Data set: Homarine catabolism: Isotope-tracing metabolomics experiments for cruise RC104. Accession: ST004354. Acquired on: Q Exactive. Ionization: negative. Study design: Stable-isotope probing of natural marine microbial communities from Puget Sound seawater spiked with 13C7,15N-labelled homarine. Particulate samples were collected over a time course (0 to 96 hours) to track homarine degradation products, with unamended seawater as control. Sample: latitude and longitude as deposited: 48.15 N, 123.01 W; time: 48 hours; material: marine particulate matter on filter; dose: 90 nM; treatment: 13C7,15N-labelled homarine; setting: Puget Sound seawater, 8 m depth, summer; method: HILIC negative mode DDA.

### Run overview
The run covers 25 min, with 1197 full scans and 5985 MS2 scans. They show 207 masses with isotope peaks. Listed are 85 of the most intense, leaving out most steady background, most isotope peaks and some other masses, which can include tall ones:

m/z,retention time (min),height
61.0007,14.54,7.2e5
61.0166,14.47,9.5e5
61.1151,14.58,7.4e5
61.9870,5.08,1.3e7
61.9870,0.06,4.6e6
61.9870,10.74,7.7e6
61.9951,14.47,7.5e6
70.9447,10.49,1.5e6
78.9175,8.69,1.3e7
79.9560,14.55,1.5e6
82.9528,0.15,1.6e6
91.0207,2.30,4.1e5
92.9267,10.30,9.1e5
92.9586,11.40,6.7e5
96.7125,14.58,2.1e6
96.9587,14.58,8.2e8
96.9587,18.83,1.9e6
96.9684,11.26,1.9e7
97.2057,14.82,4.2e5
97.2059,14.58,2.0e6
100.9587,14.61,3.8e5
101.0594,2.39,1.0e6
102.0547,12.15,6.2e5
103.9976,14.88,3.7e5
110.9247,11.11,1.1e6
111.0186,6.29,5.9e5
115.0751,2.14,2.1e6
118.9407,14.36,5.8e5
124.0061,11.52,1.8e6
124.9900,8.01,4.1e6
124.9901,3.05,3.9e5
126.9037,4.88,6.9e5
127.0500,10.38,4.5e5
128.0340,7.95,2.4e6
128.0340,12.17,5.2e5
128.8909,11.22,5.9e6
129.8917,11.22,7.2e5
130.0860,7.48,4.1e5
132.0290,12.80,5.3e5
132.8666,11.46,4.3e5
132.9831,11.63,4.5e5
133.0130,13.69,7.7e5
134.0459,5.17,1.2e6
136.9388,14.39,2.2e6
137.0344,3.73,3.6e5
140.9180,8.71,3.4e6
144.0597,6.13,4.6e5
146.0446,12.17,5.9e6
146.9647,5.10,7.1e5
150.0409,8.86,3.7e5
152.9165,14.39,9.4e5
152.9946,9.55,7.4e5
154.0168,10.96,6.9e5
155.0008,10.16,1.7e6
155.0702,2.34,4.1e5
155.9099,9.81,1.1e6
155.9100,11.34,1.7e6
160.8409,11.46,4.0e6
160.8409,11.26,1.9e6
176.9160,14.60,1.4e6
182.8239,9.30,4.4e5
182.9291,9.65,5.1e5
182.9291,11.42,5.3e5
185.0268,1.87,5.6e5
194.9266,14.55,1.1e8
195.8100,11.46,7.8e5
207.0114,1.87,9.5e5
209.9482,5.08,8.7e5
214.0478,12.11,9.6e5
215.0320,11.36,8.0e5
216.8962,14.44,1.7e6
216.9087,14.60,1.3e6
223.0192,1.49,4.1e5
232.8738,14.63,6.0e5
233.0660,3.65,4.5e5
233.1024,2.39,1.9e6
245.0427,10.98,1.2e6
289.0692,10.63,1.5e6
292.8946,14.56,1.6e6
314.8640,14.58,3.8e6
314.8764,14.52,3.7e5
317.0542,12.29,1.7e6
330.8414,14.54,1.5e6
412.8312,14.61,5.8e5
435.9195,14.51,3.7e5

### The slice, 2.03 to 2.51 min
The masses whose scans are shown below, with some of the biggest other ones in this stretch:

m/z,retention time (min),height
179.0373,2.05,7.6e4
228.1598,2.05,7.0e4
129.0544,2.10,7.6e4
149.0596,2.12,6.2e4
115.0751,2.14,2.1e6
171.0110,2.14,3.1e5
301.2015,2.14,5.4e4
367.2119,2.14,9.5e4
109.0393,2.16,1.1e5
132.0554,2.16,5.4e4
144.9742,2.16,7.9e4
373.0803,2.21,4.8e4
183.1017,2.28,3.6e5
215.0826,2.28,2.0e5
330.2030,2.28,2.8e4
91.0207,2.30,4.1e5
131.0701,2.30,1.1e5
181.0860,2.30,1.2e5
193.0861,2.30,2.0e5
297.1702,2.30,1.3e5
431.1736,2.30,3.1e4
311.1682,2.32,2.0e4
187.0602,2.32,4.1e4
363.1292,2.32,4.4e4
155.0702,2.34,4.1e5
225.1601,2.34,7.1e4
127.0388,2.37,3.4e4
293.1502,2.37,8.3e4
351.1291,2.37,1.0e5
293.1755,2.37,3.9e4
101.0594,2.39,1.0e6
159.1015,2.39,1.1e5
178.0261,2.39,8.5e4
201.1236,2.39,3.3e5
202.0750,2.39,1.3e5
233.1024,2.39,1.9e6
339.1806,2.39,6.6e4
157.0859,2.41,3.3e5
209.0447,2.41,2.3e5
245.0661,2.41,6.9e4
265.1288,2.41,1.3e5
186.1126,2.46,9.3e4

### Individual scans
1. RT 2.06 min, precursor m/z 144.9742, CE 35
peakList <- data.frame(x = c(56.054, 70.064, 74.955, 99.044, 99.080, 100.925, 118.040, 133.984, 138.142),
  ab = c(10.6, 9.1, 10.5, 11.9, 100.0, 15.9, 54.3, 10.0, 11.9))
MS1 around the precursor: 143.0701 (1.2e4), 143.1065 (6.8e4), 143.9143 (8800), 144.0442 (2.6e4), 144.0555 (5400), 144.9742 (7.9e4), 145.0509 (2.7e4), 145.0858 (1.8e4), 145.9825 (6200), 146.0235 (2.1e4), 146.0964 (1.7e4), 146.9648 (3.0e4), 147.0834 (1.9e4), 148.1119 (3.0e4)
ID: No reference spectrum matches. No confident formula.

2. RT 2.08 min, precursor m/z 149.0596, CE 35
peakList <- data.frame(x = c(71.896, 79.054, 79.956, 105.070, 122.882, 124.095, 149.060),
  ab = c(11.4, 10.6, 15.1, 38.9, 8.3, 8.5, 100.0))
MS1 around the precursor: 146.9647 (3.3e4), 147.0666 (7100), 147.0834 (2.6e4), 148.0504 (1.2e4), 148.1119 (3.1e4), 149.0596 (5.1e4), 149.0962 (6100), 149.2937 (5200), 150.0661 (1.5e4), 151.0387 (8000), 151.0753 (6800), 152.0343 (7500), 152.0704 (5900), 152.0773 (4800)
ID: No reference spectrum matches. No confident formula. Losses from the precursor: CO2 to 105.070. By mass alone: 105.070 C8H9-, 79.054 C6H7-.

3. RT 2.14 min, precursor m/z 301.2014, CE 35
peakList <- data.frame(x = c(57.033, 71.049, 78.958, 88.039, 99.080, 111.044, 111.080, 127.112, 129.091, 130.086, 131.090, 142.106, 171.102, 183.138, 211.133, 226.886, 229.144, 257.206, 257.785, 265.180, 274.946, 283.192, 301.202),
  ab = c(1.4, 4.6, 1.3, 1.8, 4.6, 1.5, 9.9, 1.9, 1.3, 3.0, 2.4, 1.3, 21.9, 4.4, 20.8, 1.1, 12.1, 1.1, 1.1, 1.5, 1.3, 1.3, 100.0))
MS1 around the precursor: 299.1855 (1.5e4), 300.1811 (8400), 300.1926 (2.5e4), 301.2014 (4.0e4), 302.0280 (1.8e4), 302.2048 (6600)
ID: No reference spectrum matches. No confident formula. By mass alone: 129.091 C7H13O2-, 127.112 C8H15O-, 111.080 C7H11O-, 111.044 C6H7O2-, 99.080 C6H11O-, 88.039 C3H6NO2-.

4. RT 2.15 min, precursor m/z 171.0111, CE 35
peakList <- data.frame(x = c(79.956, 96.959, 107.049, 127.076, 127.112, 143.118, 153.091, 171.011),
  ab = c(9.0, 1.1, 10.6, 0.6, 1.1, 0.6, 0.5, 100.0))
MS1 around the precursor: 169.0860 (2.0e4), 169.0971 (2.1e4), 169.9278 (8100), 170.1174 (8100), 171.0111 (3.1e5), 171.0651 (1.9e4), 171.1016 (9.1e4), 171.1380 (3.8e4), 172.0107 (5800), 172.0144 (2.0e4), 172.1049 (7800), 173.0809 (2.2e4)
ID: [M-H]- of C7H8O3S, probably p-Toluenesulfonic acid, Cc1ccc(S(=O)(=O)O)cc1. Estimated probability 0.86. Likely class: Benzene and substituted derivatives.
Assigned peaks: 107.049 C7H7O-; 171.011 C7H7O3S- (precursor)
Ranked candidates for C7H8O3S [M-H]-: p-Toluenesulfonic acid, Cc1ccc(S(=O)(=O)O)cc1 86%; 2-Methylbenzenesulfonic acid, Cc1ccccc1S(=O)(=O)O 5%; something else 9%

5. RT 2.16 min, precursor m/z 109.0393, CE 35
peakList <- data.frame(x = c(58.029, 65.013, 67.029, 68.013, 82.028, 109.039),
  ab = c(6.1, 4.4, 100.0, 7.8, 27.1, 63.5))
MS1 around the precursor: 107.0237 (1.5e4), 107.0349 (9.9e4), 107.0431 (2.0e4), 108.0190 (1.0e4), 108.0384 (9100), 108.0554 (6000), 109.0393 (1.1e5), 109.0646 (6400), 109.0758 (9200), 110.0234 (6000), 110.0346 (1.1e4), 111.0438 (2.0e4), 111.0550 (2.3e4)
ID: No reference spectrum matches. No confident formula. Losses from the precursor: HCN to 82.028, C2H2O to 67.029. By mass alone: 82.028 C4H4NO-, 68.013 C3H2NO-.

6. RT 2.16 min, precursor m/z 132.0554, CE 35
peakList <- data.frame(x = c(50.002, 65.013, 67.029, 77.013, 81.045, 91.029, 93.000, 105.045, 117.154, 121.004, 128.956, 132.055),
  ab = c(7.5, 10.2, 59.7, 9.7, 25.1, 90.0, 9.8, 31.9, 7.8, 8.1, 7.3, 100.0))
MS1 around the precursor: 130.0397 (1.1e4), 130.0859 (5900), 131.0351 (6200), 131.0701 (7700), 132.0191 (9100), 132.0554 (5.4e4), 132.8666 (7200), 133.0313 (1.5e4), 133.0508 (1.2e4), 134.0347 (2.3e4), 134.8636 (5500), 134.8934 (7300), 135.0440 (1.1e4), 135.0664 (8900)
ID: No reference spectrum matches. No confident formula. Losses from the precursor: HCN to 105.045. By mass alone: 105.045 C6H5N2-, 91.029 C5H3N2-.

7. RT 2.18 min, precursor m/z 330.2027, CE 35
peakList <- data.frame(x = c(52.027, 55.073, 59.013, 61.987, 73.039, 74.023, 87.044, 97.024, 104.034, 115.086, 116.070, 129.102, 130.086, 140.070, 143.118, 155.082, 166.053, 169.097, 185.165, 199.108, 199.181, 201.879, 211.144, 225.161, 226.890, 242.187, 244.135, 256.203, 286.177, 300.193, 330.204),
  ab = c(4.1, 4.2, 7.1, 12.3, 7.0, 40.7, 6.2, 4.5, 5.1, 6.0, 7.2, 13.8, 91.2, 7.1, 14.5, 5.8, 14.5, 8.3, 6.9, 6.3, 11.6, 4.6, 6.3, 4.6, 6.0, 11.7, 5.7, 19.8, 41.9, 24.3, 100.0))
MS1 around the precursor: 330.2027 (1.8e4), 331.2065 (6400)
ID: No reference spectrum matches. No confident formula. By mass alone: 143.118 C7H15N2O-, 140.070 C7H10NO2-, 130.086 C6H12NO2-, 129.102 C6H13N2O-, 116.070 C5H10NO2-, 115.086 C5H11N2O-, 104.034 C3H6NO3-, 87.044 C4H7O2-, 73.039 C2H5N2O-.

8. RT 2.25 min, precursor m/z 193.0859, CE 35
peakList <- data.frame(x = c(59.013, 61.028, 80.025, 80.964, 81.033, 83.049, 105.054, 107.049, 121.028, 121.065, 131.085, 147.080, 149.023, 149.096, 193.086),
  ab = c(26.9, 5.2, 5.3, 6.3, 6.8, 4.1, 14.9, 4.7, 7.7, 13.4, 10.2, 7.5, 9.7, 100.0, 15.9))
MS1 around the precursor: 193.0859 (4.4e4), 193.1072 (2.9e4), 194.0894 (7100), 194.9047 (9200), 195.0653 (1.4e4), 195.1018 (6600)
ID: Best ion formula, uncertain: C11H13O3-. Estimated probability 0.68.
Assigned peaks: 59.013 C2H3O2-; 61.028 C2H5O2-; 81.033 C5H5O-; 83.049 C5H7O-; 105.054 C4H9O3-; 107.049 C7H7O-; 121.028 C7H5O2-; 121.065 C8H9O-; 131.085 C10H11-; 147.080 C10H11O-; 149.023 C8H5O3-; 149.096 C10H13O-; 193.086 C11H13O3- (precursor)

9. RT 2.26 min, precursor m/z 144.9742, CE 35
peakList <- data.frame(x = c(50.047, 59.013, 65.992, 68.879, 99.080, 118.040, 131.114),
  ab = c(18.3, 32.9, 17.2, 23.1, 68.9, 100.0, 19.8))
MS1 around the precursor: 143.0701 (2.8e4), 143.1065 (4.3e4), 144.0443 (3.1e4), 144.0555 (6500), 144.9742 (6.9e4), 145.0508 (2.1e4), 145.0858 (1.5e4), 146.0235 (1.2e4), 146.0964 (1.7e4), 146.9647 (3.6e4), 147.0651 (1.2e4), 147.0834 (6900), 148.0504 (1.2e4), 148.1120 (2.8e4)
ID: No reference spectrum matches. No confident formula.

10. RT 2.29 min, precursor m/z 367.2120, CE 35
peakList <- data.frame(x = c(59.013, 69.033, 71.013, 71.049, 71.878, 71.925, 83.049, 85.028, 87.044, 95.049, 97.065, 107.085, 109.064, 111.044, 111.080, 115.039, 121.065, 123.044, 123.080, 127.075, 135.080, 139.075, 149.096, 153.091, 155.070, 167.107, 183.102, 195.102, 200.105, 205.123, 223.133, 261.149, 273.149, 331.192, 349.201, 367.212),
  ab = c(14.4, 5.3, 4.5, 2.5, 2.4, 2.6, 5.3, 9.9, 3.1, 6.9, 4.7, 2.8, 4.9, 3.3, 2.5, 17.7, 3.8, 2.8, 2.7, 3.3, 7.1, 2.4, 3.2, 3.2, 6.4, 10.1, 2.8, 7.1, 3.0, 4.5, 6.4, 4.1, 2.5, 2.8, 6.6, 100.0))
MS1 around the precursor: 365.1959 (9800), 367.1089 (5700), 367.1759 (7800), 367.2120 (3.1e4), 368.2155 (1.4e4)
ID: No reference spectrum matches. No confident formula. By mass alone: 149.096 C10H13O-, 139.075 C8H11O2-, 135.080 C9H11O-, 127.075 C7H11O2-, 123.080 C8H11O-, 123.044 C7H7O2-, 121.065 C8H9O-, 115.039 C5H7O3-, 111.080 C7H11O-, 111.044 C6H7O2-, 109.064 C7H9O-, 107.085 C8H11-, 97.065 C6H9O-, 95.049 C6H7O-, 87.044 C4H7O2-, 85.028 C4H5O2-, 83.049 C5H7O-, 71.013 C3H3O2-.

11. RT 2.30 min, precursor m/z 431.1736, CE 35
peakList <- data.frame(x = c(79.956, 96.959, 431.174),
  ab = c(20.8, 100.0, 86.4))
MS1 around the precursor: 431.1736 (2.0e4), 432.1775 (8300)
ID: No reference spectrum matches. Candidate ion formulas, none certain: C20H31O8S-, score 0.15.

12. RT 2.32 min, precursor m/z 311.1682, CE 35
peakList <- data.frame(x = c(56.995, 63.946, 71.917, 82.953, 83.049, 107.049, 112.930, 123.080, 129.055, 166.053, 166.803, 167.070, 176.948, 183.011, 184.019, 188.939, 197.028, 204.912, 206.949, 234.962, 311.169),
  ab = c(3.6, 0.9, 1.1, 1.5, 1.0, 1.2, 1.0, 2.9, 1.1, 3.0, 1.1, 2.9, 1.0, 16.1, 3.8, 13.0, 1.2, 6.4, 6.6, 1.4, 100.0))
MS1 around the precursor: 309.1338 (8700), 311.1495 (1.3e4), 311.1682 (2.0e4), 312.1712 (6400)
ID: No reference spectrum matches. No confident formula. By mass alone: 129.055 C6H9O3-, 123.080 C8H11O-, 107.049 C7H7O-, 83.049 C5H7O-.

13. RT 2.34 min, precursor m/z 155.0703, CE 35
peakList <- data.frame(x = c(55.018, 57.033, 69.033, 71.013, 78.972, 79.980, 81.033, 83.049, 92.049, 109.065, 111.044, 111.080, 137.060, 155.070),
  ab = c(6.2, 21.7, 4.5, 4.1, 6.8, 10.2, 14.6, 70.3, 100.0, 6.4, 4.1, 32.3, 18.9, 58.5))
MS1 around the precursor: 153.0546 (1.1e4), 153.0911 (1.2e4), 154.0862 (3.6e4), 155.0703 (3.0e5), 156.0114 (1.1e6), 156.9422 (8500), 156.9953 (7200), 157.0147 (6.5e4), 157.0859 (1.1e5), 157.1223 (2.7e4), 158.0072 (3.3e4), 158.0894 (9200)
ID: Best ion formula, uncertain: C8H11O3-. Estimated probability 0.79.
Assigned peaks: 55.018 C3H3O-; 57.033 C3H5O-; 69.033 C4H5O-; 71.013 C3H3O2-; 81.033 C5H5O-; 83.049 C5H7O-; 109.065 C7H9O-; 111.044 C6H7O2-; 111.080 C7H11O-; 137.060 C8H9O2-; 155.070 C8H11O3- (precursor)

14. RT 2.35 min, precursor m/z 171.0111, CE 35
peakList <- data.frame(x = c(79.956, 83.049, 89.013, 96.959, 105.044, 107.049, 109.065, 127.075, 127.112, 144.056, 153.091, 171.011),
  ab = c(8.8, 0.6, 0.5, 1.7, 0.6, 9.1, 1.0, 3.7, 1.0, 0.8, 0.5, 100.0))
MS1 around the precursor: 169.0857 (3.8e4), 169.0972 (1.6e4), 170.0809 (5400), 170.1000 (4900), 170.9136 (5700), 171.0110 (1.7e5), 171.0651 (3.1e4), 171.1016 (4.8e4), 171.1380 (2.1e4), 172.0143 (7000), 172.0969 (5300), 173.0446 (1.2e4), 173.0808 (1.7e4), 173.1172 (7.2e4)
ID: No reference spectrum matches. No confident formula. By mass alone: 107.049 C7H7O-, 83.049 C5H7O-.

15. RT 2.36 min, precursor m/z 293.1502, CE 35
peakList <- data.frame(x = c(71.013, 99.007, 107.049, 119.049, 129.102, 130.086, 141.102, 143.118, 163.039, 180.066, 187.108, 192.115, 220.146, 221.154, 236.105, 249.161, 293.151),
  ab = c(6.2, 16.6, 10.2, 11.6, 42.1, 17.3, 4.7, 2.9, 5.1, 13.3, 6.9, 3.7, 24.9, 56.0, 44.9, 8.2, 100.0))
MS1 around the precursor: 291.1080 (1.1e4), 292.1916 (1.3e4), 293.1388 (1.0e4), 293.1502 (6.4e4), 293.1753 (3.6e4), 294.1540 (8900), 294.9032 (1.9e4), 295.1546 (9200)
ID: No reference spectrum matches. No confident formula. By mass alone: 143.118 C7H15N2O-, 130.086 C6H12NO2-, 129.102 C6H13N2O-, 107.049 C7H7O-, 99.007 C4H3O3-.

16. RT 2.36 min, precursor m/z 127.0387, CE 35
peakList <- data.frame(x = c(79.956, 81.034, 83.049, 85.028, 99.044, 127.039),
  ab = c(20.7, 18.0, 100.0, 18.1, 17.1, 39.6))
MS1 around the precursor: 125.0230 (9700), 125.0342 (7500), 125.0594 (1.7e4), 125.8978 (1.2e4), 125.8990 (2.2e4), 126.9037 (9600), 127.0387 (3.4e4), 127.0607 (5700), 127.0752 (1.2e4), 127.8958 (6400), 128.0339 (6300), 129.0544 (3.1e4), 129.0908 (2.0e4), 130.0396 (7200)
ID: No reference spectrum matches. No confident formula. Losses from the precursor: CO to 99.044, C2H2O to 85.028, CO2 to 83.049, CH2O2 to 81.034. By mass alone: 99.044 C5H7O2-, 85.028 C4H5O2-, 83.049 C5H7O-, 81.034 C5H5O-.

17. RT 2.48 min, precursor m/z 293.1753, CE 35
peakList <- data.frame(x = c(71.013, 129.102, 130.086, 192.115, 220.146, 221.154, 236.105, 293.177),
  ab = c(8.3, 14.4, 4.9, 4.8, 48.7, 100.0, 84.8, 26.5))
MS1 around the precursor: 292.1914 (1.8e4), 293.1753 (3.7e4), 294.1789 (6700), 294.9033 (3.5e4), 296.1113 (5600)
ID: The ion is C17H25O4-. A better scan would help confirm this.

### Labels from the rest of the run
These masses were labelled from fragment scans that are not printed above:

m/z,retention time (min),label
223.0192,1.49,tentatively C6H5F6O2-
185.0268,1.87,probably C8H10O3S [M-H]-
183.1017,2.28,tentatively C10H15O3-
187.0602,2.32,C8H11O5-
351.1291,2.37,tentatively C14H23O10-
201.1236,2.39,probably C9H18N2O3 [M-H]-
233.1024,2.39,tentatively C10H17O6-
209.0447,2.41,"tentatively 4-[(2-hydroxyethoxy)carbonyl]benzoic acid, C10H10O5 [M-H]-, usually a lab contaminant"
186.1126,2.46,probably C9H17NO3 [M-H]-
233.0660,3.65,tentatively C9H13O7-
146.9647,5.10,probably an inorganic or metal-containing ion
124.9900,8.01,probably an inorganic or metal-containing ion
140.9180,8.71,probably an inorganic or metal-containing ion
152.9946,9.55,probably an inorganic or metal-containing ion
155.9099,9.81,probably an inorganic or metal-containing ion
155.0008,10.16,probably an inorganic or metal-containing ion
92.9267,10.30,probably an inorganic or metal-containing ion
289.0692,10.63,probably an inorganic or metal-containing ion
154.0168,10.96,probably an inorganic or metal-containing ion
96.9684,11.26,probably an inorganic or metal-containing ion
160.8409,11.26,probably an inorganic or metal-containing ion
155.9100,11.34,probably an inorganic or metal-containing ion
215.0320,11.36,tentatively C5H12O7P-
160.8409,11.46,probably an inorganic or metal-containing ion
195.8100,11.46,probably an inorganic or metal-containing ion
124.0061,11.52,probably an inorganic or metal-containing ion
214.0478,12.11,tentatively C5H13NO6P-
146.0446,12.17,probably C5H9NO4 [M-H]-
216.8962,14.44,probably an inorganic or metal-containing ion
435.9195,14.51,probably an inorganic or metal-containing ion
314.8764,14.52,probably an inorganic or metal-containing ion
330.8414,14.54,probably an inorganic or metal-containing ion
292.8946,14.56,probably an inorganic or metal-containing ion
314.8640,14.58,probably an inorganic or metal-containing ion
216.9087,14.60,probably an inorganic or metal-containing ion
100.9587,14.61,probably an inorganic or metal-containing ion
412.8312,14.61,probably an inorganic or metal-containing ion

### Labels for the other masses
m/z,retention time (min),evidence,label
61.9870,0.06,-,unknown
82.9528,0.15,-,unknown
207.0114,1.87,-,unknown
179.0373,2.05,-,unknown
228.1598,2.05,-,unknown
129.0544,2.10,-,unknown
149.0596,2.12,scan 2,unknown
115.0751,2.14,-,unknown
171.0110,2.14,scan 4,"likely p-Toluenesulfonic acid, C7H8O3S [M-H]-, usually a lab contaminant"
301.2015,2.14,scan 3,unknown
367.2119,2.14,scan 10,unknown
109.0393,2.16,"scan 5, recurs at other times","unknown (perhaps background, or a peak's tail)"
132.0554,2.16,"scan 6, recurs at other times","unknown (perhaps background, or a peak's tail)"
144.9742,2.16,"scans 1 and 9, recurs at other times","unknown (perhaps background, or a peak's tail)"
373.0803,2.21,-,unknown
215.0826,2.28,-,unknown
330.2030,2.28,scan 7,unknown
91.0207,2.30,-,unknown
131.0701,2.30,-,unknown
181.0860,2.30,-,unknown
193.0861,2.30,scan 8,tentatively C11H13O3-
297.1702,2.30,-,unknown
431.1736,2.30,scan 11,unknown
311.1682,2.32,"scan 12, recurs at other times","unknown (perhaps background, or a peak's tail)"
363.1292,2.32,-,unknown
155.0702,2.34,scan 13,tentatively C8H11O3-
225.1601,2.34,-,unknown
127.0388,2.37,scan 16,unknown
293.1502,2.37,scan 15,unknown
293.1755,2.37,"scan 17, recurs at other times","probably C17H25O4- (perhaps background, or a peak's tail)"
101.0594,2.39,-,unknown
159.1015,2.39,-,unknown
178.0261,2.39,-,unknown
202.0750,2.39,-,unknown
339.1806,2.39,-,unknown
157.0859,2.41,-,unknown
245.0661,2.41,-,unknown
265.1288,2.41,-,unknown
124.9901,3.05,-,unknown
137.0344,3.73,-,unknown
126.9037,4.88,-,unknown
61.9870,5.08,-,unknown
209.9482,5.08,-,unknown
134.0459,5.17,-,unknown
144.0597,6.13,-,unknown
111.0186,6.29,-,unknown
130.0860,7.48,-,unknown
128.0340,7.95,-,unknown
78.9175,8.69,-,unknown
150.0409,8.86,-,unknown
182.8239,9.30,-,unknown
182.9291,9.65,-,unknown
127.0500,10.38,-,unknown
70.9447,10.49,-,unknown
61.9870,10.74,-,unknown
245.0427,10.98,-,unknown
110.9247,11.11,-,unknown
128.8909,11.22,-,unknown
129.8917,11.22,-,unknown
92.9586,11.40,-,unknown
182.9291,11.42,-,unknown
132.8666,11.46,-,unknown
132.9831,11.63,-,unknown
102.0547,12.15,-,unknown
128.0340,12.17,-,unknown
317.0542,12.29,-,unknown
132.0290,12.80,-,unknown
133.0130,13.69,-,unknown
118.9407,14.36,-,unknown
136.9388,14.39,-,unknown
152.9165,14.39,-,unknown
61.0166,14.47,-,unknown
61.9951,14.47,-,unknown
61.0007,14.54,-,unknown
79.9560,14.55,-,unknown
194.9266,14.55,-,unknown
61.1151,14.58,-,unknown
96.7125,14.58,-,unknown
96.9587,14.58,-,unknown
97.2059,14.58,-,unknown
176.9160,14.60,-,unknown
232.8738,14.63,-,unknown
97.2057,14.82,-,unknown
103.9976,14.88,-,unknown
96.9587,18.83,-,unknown